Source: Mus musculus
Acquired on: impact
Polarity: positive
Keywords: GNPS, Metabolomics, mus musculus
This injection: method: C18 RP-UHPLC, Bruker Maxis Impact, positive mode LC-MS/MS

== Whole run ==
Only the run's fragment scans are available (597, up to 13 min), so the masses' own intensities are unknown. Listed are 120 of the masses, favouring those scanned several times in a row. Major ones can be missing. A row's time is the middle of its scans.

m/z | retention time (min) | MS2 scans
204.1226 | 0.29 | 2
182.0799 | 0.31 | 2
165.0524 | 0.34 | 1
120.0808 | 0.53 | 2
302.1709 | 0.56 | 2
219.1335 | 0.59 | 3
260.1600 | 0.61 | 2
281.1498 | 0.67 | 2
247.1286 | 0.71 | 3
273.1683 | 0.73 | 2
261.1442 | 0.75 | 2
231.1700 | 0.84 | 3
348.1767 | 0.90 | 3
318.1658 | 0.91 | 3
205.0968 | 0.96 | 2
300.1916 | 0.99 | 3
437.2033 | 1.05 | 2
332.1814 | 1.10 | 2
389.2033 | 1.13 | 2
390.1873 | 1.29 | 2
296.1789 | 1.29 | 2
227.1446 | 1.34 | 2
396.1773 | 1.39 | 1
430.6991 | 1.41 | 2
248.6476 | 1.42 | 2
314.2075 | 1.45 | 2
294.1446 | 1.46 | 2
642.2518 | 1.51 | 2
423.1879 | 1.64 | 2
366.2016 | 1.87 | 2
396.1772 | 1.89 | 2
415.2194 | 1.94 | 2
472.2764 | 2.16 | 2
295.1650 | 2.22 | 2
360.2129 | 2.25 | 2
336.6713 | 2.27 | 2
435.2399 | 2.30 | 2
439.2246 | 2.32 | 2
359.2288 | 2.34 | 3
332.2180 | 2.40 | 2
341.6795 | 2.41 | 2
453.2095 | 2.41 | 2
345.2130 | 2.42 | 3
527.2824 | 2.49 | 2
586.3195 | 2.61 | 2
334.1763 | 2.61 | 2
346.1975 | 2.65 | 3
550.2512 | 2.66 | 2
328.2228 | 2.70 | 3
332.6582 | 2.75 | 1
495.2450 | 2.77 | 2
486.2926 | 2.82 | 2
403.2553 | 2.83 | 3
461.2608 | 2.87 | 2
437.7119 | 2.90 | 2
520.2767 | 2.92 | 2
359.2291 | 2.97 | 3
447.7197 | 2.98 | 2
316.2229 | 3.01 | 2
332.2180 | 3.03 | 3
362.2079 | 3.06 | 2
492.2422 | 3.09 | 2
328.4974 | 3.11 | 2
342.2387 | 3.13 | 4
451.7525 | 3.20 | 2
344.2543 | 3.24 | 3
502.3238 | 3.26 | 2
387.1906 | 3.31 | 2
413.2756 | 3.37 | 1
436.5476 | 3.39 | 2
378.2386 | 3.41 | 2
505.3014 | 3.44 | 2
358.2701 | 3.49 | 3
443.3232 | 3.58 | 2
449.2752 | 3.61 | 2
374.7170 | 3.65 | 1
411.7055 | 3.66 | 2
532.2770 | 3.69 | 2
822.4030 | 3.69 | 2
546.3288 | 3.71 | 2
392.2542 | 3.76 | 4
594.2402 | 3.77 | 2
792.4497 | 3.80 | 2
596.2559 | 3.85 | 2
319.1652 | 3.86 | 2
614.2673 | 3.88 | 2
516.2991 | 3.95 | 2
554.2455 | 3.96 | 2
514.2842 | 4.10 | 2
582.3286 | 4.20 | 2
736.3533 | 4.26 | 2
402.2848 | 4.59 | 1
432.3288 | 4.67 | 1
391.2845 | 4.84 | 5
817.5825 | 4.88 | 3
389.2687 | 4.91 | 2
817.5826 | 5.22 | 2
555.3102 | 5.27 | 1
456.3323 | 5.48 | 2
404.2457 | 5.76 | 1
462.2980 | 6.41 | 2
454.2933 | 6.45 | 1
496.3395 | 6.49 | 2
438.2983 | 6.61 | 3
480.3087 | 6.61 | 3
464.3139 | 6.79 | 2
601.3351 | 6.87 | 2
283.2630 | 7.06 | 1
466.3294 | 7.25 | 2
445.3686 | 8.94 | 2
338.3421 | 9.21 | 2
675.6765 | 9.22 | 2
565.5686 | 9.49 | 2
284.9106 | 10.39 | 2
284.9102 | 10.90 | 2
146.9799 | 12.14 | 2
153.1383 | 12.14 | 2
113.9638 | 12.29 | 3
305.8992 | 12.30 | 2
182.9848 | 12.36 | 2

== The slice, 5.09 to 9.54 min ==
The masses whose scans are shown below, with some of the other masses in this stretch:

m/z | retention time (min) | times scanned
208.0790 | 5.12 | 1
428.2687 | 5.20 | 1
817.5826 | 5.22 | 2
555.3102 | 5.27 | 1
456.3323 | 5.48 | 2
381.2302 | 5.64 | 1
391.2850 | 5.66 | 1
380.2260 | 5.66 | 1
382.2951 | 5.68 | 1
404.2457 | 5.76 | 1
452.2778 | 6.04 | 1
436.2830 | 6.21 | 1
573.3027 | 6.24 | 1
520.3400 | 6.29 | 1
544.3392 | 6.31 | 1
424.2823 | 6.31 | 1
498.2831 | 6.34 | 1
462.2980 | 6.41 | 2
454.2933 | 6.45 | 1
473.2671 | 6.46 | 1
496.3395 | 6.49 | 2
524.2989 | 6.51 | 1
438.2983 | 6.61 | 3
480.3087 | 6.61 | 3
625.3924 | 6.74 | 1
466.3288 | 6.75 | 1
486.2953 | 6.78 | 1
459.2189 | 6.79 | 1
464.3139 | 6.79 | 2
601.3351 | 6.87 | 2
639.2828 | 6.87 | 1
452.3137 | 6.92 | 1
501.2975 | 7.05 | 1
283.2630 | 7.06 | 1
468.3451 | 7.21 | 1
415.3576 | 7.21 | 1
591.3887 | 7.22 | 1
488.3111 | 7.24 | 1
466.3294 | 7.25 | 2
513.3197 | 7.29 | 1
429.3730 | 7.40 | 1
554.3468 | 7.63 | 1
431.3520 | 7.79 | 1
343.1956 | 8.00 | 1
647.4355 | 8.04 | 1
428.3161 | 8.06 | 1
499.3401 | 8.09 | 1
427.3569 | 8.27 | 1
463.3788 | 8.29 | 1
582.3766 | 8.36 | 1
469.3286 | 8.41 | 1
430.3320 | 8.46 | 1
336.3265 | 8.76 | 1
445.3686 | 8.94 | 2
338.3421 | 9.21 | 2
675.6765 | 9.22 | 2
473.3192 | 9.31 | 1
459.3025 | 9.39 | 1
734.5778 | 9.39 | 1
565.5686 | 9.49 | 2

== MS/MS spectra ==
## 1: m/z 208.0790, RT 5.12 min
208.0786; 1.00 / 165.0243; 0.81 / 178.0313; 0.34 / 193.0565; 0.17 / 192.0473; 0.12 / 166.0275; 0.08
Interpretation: Likely formula C11H13NOS ([M+H]+, ion C11H14NOS+).
Peak formulas, by exact mass:
208.0786 = C11H14NOS+ (precursor)
192.0473 = C10H10NOS+ (CH4 lost)
178.0313 = C9H8NOS+ (C2H6 lost)
165.0243 = C8H7NOS+•

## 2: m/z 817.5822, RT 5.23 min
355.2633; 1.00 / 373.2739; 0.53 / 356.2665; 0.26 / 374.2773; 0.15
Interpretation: Ion formula C48H81O10+; adduct and structure open.
Peak formulas, by exact mass:
373.2739 = C24H37O3+
355.2633 = C24H35O2+

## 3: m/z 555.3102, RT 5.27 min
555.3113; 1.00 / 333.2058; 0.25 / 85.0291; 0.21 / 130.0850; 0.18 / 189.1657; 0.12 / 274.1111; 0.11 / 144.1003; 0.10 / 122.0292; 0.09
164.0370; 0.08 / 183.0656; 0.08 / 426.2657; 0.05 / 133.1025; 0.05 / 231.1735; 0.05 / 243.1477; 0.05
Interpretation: Mass differences fit C5H7NO3 to 426.2657. No confident formula. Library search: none.

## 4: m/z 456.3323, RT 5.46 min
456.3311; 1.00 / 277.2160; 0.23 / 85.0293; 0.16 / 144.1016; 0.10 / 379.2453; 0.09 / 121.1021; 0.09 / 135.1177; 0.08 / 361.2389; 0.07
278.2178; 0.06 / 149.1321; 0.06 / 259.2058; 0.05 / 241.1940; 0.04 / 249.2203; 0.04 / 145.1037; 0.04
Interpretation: Level 3: CAR 18:2;O2 | C25H45NO6 | [M+H]+.
Peak formulas, by exact mass:
456.3311 = C25H46NO6+ (precursor)
277.2160 = C18H29O2+
249.2203 = C17H29O+
241.1940 = C18H25+
149.1321 = C11H17+
144.1016 = C7H14NO2+
85.0293 = C4H5O2+

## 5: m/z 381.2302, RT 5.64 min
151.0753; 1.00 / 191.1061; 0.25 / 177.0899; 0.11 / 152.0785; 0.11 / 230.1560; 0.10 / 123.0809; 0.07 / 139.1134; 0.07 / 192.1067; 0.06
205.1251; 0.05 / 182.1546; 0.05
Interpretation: Best ion formula, uncertain: C21H34NO3S+. The selected precursor is its M+1 isotope peak.

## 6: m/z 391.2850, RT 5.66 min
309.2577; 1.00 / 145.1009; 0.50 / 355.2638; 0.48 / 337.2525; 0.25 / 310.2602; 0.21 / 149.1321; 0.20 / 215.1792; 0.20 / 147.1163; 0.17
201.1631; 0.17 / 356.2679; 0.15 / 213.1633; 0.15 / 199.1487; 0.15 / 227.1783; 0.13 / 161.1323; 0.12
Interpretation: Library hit: 12-Ketolithocholic acid; C24H38O4; [M+H]+; CC(CCC(=O)O)C1CCC2C3CCC4CC(O)CCC4(C)C3CC(=O)C12C.
Peak formulas, by exact mass:
355.2638 = C24H35O2+ (2 H2O lost)
337.2525 = C24H33O+ (3 H2O lost)
309.2577 = C23H33+
227.1783 = C17H23+
215.1792 = C16H23+
213.1633 = C16H21+
201.1631 = C15H21+
199.1487 = C15H19+
161.1323 = C12H17+
149.1321 = C11H17+
147.1163 = C11H15+
145.1009 = C11H13+

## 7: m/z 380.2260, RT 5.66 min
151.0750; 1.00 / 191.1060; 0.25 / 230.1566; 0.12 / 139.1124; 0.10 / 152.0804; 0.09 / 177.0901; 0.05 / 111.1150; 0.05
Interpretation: Likely formula C21H33NO3S ([M+H]+, ion C21H34NO3S+).
Structure candidates for C21H33NO3S [M+H]+, most likely first:
CSCCNC(=O)C(C)CCCC1(C)CCc2cc(O)c(C)c(C)c2O1 (in silico): 20%
not listed: 80%
Peak formulas, by exact mass:
230.1566 = C12H24NOS+
191.1060 = C12H15O2+
177.0901 = C11H13O2+
151.0750 = C9H11O2+
139.1124 = C9H15O+

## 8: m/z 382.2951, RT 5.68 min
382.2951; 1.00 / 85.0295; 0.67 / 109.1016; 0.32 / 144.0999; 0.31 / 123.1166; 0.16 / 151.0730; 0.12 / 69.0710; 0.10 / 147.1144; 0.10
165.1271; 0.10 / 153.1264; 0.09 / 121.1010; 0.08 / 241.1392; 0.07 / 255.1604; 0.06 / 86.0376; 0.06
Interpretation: By mass alone: 165.1271 C11H17O+, 123.1166 C9H15+, 121.1010 C9H13+, 109.1016 C8H13+. No confident formula. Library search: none.

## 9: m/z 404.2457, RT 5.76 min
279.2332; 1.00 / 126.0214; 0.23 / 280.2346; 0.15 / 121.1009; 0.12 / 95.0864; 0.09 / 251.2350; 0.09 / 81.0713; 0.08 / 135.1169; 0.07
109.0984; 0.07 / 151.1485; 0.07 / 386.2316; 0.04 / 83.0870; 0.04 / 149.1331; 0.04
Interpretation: Best ion formula, uncertain: C20H38NO5S+. A better scan would help confirm this.

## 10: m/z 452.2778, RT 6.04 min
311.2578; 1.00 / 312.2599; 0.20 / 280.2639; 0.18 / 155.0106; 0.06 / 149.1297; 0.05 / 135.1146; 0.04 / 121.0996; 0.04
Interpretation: Level 3: LPE 16:1 | C21H42NO7P | [M+H]+.
Peak formulas, by exact mass:
311.2578 = C19H35O3+
280.2639 = C18H34NO+
155.0106 = C3H8O5P+

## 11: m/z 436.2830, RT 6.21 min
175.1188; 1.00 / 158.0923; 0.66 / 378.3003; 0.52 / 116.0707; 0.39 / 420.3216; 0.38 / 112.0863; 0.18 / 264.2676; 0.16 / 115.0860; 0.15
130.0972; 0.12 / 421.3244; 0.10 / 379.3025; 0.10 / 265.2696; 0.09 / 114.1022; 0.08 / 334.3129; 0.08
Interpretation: By mass alone: 158.0923 C6H12N3O2+, 130.0972 C5H12N3O+, 116.0707 C5H10NO2+, 115.0860 C5H11N2O+, 114.1022 C5H12N3+, 112.0863 C5H10N3+. No confident formula. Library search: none.

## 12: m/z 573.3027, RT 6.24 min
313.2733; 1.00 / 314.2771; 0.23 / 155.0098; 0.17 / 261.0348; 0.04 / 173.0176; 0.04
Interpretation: Probably LPI 16:0, C25H49O12P, as [M+H]+.
Peak formulas, by exact mass:
313.2733 = C19H37O3+
155.0098 = C3H8O5P+

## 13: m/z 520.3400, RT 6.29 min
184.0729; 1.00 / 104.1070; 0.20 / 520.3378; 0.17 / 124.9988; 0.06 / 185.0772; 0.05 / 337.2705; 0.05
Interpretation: lysophosphatidylcholine; LPC 18:2; C26H50NO7P; [M+H]+. The chain is known only by its carbons and double bonds.
Peak formulas, by exact mass:
520.3378 = C26H51NO7P+ (precursor)
184.0729 = C5H15NO4P+
124.9988 = C2H6O4P+
104.1070 = C5H14NO+

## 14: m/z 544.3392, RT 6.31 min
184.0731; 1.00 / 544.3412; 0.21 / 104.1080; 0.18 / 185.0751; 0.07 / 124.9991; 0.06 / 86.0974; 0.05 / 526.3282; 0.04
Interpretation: LPC 20:4, C28H50NO7P, [M+H]+; lysophosphatidylcholine by its class-specific fragments.
Peak formulas, by exact mass:
544.3412 = C28H51NO7P+ (precursor)
526.3282 = C28H49NO6P+ (H2O lost)
184.0731 = C5H15NO4P+
124.9991 = C2H6O4P+

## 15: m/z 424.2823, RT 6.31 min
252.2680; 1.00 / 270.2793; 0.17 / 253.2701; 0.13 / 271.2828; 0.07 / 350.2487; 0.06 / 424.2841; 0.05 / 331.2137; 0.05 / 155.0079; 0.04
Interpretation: Probably LPE O-15:1, C20H42NO6P, as [M+H]+.
Peak formulas, by exact mass:
424.2841 = C20H43NO6P+ (precursor)
270.2793 = C17H36NO+
252.2680 = C17H34N+

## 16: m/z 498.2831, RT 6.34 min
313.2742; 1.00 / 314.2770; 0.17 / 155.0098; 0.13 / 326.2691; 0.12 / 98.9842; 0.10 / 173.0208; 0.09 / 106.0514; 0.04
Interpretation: Probably LPS 16:0, C22H44NO9P, as [M+H]+.
Peak formulas, by exact mass:
326.2691 = C19H36NO3+
313.2742 = C19H37O3+
173.0208 = C3H10O6P+
155.0098 = C3H8O5P+
98.9842 = H4O4P+

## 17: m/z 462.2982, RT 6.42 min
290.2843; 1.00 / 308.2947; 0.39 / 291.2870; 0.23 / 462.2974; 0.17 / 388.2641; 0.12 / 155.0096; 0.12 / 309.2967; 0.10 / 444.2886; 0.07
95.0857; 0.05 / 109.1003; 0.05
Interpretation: Probably LPE O-18:3, C23H44NO6P, as [M+H]+.
Peak formulas, by exact mass:
462.2974 = C23H45NO6P+ (precursor)
444.2886 = C23H43NO5P+ (H2O lost)
308.2947 = C20H38NO+
290.2843 = C20H36N+
155.0096 = C3H8O5P+
109.1003 = C8H13+
95.0857 = C7H11+

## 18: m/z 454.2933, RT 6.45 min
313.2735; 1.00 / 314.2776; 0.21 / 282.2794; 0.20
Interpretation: [M+H]+ of LPE 16:0, C21H44NO7P (rule-based lipid annotation). Branching and the place of the chain on the backbone are not determined.
Peak formulas, by exact mass:
313.2735 = C19H37O3+
282.2794 = C18H36NO+

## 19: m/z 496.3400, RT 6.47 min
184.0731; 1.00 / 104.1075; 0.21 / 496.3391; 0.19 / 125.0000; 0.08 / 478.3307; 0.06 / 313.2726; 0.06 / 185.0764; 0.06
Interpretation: lysophosphatidylcholine; LPC 16:0; C24H50NO7P; [M+H]+.
Peak formulas, by exact mass:
496.3391 = C24H51NO7P+ (precursor)
313.2726 = C19H37O3+
184.0731 = C5H15NO4P+
125.0000 = C2H6O4P+
104.1075 = C5H14NO+

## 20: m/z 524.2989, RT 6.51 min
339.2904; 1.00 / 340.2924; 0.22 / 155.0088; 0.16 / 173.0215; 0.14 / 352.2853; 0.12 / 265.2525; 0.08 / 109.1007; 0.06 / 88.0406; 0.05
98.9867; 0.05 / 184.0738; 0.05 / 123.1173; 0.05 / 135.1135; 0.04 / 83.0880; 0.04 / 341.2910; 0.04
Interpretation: A weak lead: LPS 18:1, C24H46NO9P, [M+H]+.

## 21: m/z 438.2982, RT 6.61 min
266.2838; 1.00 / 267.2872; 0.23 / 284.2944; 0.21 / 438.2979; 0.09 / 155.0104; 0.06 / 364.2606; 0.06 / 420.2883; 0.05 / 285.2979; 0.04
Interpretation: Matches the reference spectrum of LPE O-16:1: C21H44NO6P, ion [M+H]+. Double-bond position and branching are not determined.
Peak formulas, by exact mass:
438.2979 = C21H45NO6P+ (precursor)
420.2883 = C21H43NO5P+ (H2O lost)
364.2606 = C18H39NO4P+ (C3H6O2 lost)
284.2944 = C18H38NO+
266.2838 = C18H36N+
155.0104 = C3H8O5P+

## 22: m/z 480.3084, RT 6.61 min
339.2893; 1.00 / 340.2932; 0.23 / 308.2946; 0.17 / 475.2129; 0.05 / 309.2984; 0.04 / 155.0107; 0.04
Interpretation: [M+H]+ of LPE 18:1, C23H46NO7P (rule-based lipid annotation).
Peak formulas, by exact mass:
339.2893 = C21H39O3+
308.2946 = C20H38NO+
155.0107 = C3H8O5P+

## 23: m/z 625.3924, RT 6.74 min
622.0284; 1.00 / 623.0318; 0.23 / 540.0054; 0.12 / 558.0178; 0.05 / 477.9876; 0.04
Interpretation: Ion formula C32H58NaO10+; adduct and structure open. Another ion of the same compound would help confirm this. Some main peaks are unassigned, so the spectrum may be mixed.

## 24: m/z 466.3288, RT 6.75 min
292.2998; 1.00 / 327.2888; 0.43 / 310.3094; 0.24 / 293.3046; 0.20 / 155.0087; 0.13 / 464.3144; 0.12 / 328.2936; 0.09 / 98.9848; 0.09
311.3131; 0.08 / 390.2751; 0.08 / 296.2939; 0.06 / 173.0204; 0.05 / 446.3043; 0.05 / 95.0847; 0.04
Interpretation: Probably LPE O-18:1, C23H48NO6P, as [M+H]+.
Peak formulas, by exact mass:
390.2751 = C20H41NO4P+ (C3H8O2 lost)
327.2888 = C20H39O3+
310.3094 = C20H40NO+
296.2939 = C19H38NO+
292.2998 = C20H38N+
173.0204 = C3H10O6P+
98.9848 = H4O4P+
95.0847 = C7H11+

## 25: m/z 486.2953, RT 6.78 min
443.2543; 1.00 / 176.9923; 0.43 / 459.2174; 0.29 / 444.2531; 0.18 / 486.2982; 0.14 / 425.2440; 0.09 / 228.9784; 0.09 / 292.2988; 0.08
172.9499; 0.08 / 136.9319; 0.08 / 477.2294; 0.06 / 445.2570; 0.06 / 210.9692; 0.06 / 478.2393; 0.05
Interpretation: A weak lead: LPE O-18:2, C23H46NO6P, [M+Na]+.
Peak formulas, by exact mass:
486.2982 = C23H46NNaO6P+ (precursor)
443.2543 = C21H41NaO6P+ (C2H5N lost)
292.2988 = C20H38N+
176.9923 = C3H7NaO5P+

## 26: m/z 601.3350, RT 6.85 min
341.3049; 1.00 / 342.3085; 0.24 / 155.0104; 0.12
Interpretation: Probably LPI 18:0, C27H53O12P, as [M+H]+.
Peak formulas, by exact mass:
341.3049 = C21H41O3+
155.0104 = C3H8O5P+

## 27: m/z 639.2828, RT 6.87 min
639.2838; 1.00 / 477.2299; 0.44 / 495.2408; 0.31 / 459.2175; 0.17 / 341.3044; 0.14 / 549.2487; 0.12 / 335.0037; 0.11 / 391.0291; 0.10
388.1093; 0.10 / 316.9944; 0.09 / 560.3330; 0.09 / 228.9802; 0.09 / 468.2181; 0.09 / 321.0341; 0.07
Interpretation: Mass differences fit C6H10O5 to 477.2299, C6H12O6 to 459.2175. No confident formula. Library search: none.

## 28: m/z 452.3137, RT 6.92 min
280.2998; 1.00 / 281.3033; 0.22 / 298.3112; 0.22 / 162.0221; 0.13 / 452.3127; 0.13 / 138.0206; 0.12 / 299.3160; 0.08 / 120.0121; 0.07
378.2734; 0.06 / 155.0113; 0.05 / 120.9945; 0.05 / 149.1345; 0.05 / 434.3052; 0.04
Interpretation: A weak lead: LPE O-17:1, C22H46NO6P, [M+H]+.
Peak formulas, by exact mass:
452.3127 = C22H47NO6P+ (precursor)
298.3112 = C19H40NO+
280.2998 = C19H38N+

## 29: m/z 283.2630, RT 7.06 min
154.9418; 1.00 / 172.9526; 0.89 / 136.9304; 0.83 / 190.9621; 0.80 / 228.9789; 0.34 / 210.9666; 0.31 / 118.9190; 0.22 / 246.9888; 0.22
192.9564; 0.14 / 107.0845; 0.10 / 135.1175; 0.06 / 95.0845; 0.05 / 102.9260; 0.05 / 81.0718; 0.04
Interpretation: Ion formula C18H35O2+; adduct and structure open. A better scan would help confirm this. Some main peaks are unassigned, so the spectrum may be mixed.

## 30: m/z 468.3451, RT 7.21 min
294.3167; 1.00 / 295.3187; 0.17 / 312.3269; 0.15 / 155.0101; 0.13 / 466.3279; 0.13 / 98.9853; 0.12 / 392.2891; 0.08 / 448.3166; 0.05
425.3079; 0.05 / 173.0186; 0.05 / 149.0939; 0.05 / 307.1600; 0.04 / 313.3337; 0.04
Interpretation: Ion formula C23H51NO6P+; adduct and structure open. A better scan would help confirm this.

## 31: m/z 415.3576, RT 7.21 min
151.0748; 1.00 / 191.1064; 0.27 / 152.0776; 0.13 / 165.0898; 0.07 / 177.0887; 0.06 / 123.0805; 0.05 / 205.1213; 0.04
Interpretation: Likely formula C28H46O2 ([M+H]+, ion C28H47O2+).
Structure candidates for C28H46O2 [M+H]+, most likely first:
CC(C)=CCCC(C)CCCC(C)CCCC1(C)CCc2cc(O)c(C)c(C)c2O1: 15%
CC(C)=CCCC(C)CCCC(C)CCCC1(C)CCc2c(C)c(O)cc(C)c2O1: 13%
not listed: 72%
Peak formulas, by exact mass:
205.1213 = C13H17O2+
191.1064 = C12H15O2+
151.0748 = C9H11O2+
123.0805 = C8H11O+

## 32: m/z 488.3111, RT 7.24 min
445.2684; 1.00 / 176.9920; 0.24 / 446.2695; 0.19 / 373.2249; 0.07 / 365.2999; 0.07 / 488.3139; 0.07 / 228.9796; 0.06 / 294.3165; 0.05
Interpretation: A weak lead: LPE O-18:1, C23H48NO6P, [M+Na]+.
Peak formulas, by exact mass:
488.3139 = C23H48NNaO6P+ (precursor)
445.2684 = C21H43NaO6P+ (C2H5N lost)
176.9920 = C3H7NaO5P+

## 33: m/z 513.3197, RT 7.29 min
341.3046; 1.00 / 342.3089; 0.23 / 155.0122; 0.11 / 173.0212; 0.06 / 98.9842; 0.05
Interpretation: Probably LPG 18:0, C24H49O9P, as [M+H]+.
Peak formulas, by exact mass:
341.3046 = C21H41O3+
173.0212 = C3H10O6P+
98.9842 = H4O4P+

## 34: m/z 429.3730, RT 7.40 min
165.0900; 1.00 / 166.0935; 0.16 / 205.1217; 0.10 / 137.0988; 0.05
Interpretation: Best ion formula, uncertain: C29H49O2+. A better scan would help confirm this.
Peak formulas, by exact mass:
205.1217 = C13H17O2+
165.0900 = C10H13O2+

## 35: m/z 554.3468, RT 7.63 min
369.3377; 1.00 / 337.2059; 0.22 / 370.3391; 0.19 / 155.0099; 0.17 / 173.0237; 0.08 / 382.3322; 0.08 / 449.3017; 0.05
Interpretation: Best ion formula, uncertain: C26H53NO9P+. A better scan would help confirm this.

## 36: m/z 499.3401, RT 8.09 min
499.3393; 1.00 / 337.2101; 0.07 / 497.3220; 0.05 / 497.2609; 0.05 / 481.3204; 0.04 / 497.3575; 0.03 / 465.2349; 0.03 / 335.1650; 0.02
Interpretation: Best ion formula, uncertain: C29H48NaO5+. A better scan would help confirm this.

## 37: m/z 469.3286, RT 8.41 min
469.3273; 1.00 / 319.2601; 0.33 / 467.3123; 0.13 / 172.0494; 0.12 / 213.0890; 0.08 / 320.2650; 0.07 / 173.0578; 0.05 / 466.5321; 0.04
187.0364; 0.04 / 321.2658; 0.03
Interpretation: Best ion formula, uncertain: C28H46NaO4+. Another ion of the same compound would help confirm this.
Peak formulas, by exact mass:
469.3273 = C28H46NaO4+ (precursor)
319.2601 = C19H36NaO2+
213.0890 = C12H14NaO2+
187.0364 = C9H8NaO3+
173.0578 = C9H10NaO2+
172.0494 = C9H9NaO2+•

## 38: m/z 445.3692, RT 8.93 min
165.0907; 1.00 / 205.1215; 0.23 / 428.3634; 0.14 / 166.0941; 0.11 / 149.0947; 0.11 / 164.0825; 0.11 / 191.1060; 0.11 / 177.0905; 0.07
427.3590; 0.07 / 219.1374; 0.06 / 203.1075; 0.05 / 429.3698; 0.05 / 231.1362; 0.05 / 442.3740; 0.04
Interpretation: Likely formula C29H48O3 ([M+H]+, ion C29H49O3+).
Structure candidates for C29H48O3 [M+H]+, most likely first:
Cc1c(C)c2c(c(C)c1O)CC(=O)C(C)(CCCC(C)CCCC(C)CCCC(C)C)O2: 17%
Cc1c(C)c2c(c(C)c1O)CCC(C)(CCCC(C)CCCC(C)CCCC1(C)CO1)O2 (in silico): 6%
not listed: 77%
Peak formulas, by exact mass:
428.3634 = C29H48O2+•
219.1374 = C14H19O2+
205.1215 = C13H17O2+
191.1060 = C12H15O2+
177.0905 = C11H13O2+
165.0907 = C10H13O2+
164.0825 = C10H12O2+•

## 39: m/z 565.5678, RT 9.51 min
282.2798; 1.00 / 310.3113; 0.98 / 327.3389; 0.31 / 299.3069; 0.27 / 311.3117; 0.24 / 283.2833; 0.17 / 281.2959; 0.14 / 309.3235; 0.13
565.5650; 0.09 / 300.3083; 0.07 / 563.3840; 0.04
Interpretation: Best ion formula, uncertain: C36H73N2O2+. This spectrum alone may not be enough to confirm it.
Structure candidates for C36H72N2O2 [M+H]+, most likely first:
N-[2-(hexadecanoylamino)ethyl]octadecanamide, CCCCCCCCCCCCCCCCCC(=O)NCCNC(=O)CCCCCCCCCCCCCCC: 11%
CCCCCCCCCCCCCCCC(=O)NCCN(CC)C(=O)CCCCCCCCCCCCCCC (in silico): 5%
not listed: 84%
Peak formulas, by exact mass:
565.5650 = C36H73N2O2+ (precursor)
310.3113 = C20H40NO+
282.2798 = C18H36NO+
281.2959 = C18H37N2+

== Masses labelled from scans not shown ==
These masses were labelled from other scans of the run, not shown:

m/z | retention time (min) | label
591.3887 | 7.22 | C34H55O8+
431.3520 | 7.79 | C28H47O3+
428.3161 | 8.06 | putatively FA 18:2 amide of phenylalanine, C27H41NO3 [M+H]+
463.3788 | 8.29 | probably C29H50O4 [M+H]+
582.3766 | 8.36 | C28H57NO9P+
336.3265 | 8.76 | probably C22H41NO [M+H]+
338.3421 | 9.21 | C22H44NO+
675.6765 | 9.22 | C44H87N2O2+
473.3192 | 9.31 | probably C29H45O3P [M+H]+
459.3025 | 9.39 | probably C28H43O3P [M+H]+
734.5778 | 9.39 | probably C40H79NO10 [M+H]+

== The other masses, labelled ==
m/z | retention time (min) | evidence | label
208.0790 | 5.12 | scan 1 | probably C11H13NOS [M+H]+
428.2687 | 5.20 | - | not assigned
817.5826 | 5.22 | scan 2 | C48H81O10+
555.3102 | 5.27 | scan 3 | not assigned
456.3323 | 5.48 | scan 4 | CAR 18:2;O2, C25H45NO6 [M+H]+
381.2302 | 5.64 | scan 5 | perhaps an isotope peak of C21H34NO3S+
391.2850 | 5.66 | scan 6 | putatively 12-Ketolithocholic acid, C24H38O4 [M+H]+
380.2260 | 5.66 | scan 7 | probably C21H33NO3S [M+H]+
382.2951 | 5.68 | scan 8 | not assigned
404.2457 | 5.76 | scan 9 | tentatively C20H38NO5S+
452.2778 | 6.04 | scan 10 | LPE 16:1, C21H42NO7P [M+H]+
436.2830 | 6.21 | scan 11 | not assigned
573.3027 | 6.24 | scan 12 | likely LPI 16:0, C25H49O12P [M+H]+
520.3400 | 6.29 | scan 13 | LPC 18:2, C26H50NO7P [M+H]+
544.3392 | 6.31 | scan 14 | LPC 20:4, C28H50NO7P [M+H]+
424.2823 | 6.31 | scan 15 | likely LPE O-15:1, C20H42NO6P [M+H]+
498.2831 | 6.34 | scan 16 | likely LPS 16:0, C22H44NO9P [M+H]+
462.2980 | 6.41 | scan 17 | likely LPE O-18:3, C23H44NO6P [M+H]+
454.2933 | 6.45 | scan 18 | LPE 16:0, C21H44NO7P [M+H]+
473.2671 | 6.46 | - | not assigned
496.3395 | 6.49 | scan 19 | LPC 16:0, C24H50NO7P [M+H]+
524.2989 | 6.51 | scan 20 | tentatively LPS 18:1, C24H46NO9P [M+H]+
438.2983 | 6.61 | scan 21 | putatively LPE O-16:1, C21H44NO6P [M+H]+
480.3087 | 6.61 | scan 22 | LPE 18:1, C23H46NO7P [M+H]+
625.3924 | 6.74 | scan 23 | probably C32H58NaO10+ (the spectrum may be mixed)
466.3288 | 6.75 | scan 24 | likely LPE O-18:1, C23H48NO6P [M+H]+
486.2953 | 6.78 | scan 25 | tentatively LPE O-18:2, C23H46NO6P [M+Na]+
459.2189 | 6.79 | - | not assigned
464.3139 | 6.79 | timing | probably [M+H]+ of the molecule that gives 486.2953 (tentatively LPE O-18:2)
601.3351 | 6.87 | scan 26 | likely LPI 18:0, C27H53O12P [M+H]+
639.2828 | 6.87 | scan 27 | not assigned
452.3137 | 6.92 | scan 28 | tentatively LPE O-17:1, C22H46NO6P [M+H]+
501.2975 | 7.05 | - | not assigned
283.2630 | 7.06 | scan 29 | probably C18H35O2+ (the spectrum may be mixed)
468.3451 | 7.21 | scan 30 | probably C23H51NO6P+
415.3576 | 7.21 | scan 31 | probably C28H46O2 [M+H]+
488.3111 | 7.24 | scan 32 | tentatively LPE O-18:1, C23H48NO6P [M+Na]+
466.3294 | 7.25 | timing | probably [M+H]+ of the molecule that gives 488.3111 (tentatively LPE O-18:1)
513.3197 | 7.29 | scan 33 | likely LPG 18:0, C24H49O9P [M+H]+
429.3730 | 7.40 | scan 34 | tentatively C29H49O2+
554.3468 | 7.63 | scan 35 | tentatively C26H53NO9P+
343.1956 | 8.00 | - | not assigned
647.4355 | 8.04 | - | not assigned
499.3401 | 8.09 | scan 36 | tentatively C29H48NaO5+
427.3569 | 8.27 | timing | probably [M+H-2H2O]+ of the molecule that gives 463.3788 (C29H50O4)
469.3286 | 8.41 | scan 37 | tentatively C28H46NaO4+
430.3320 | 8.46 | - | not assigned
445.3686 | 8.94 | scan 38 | probably C29H48O3 [M+H]+
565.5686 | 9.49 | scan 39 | tentatively C36H73N2O2+

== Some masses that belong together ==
- At 6.78 min, 2 masses probably come from one molecule, tentatively LPE O-18:2 (C23H46NO6P): 486.2953 [M+Na]+ and 464.3139 [M+H]+.
- At 7.24 min, 2 masses probably come from one molecule, tentatively LPE O-18:1 (C23H48NO6P): 488.3111 [M+Na]+ and 466.3294 [M+H]+.
- At 8.29 min, 2 masses probably come from one molecule, C29H50O4: 463.3788 [M+H]+ and 427.3569 [M+H-2H2O]+.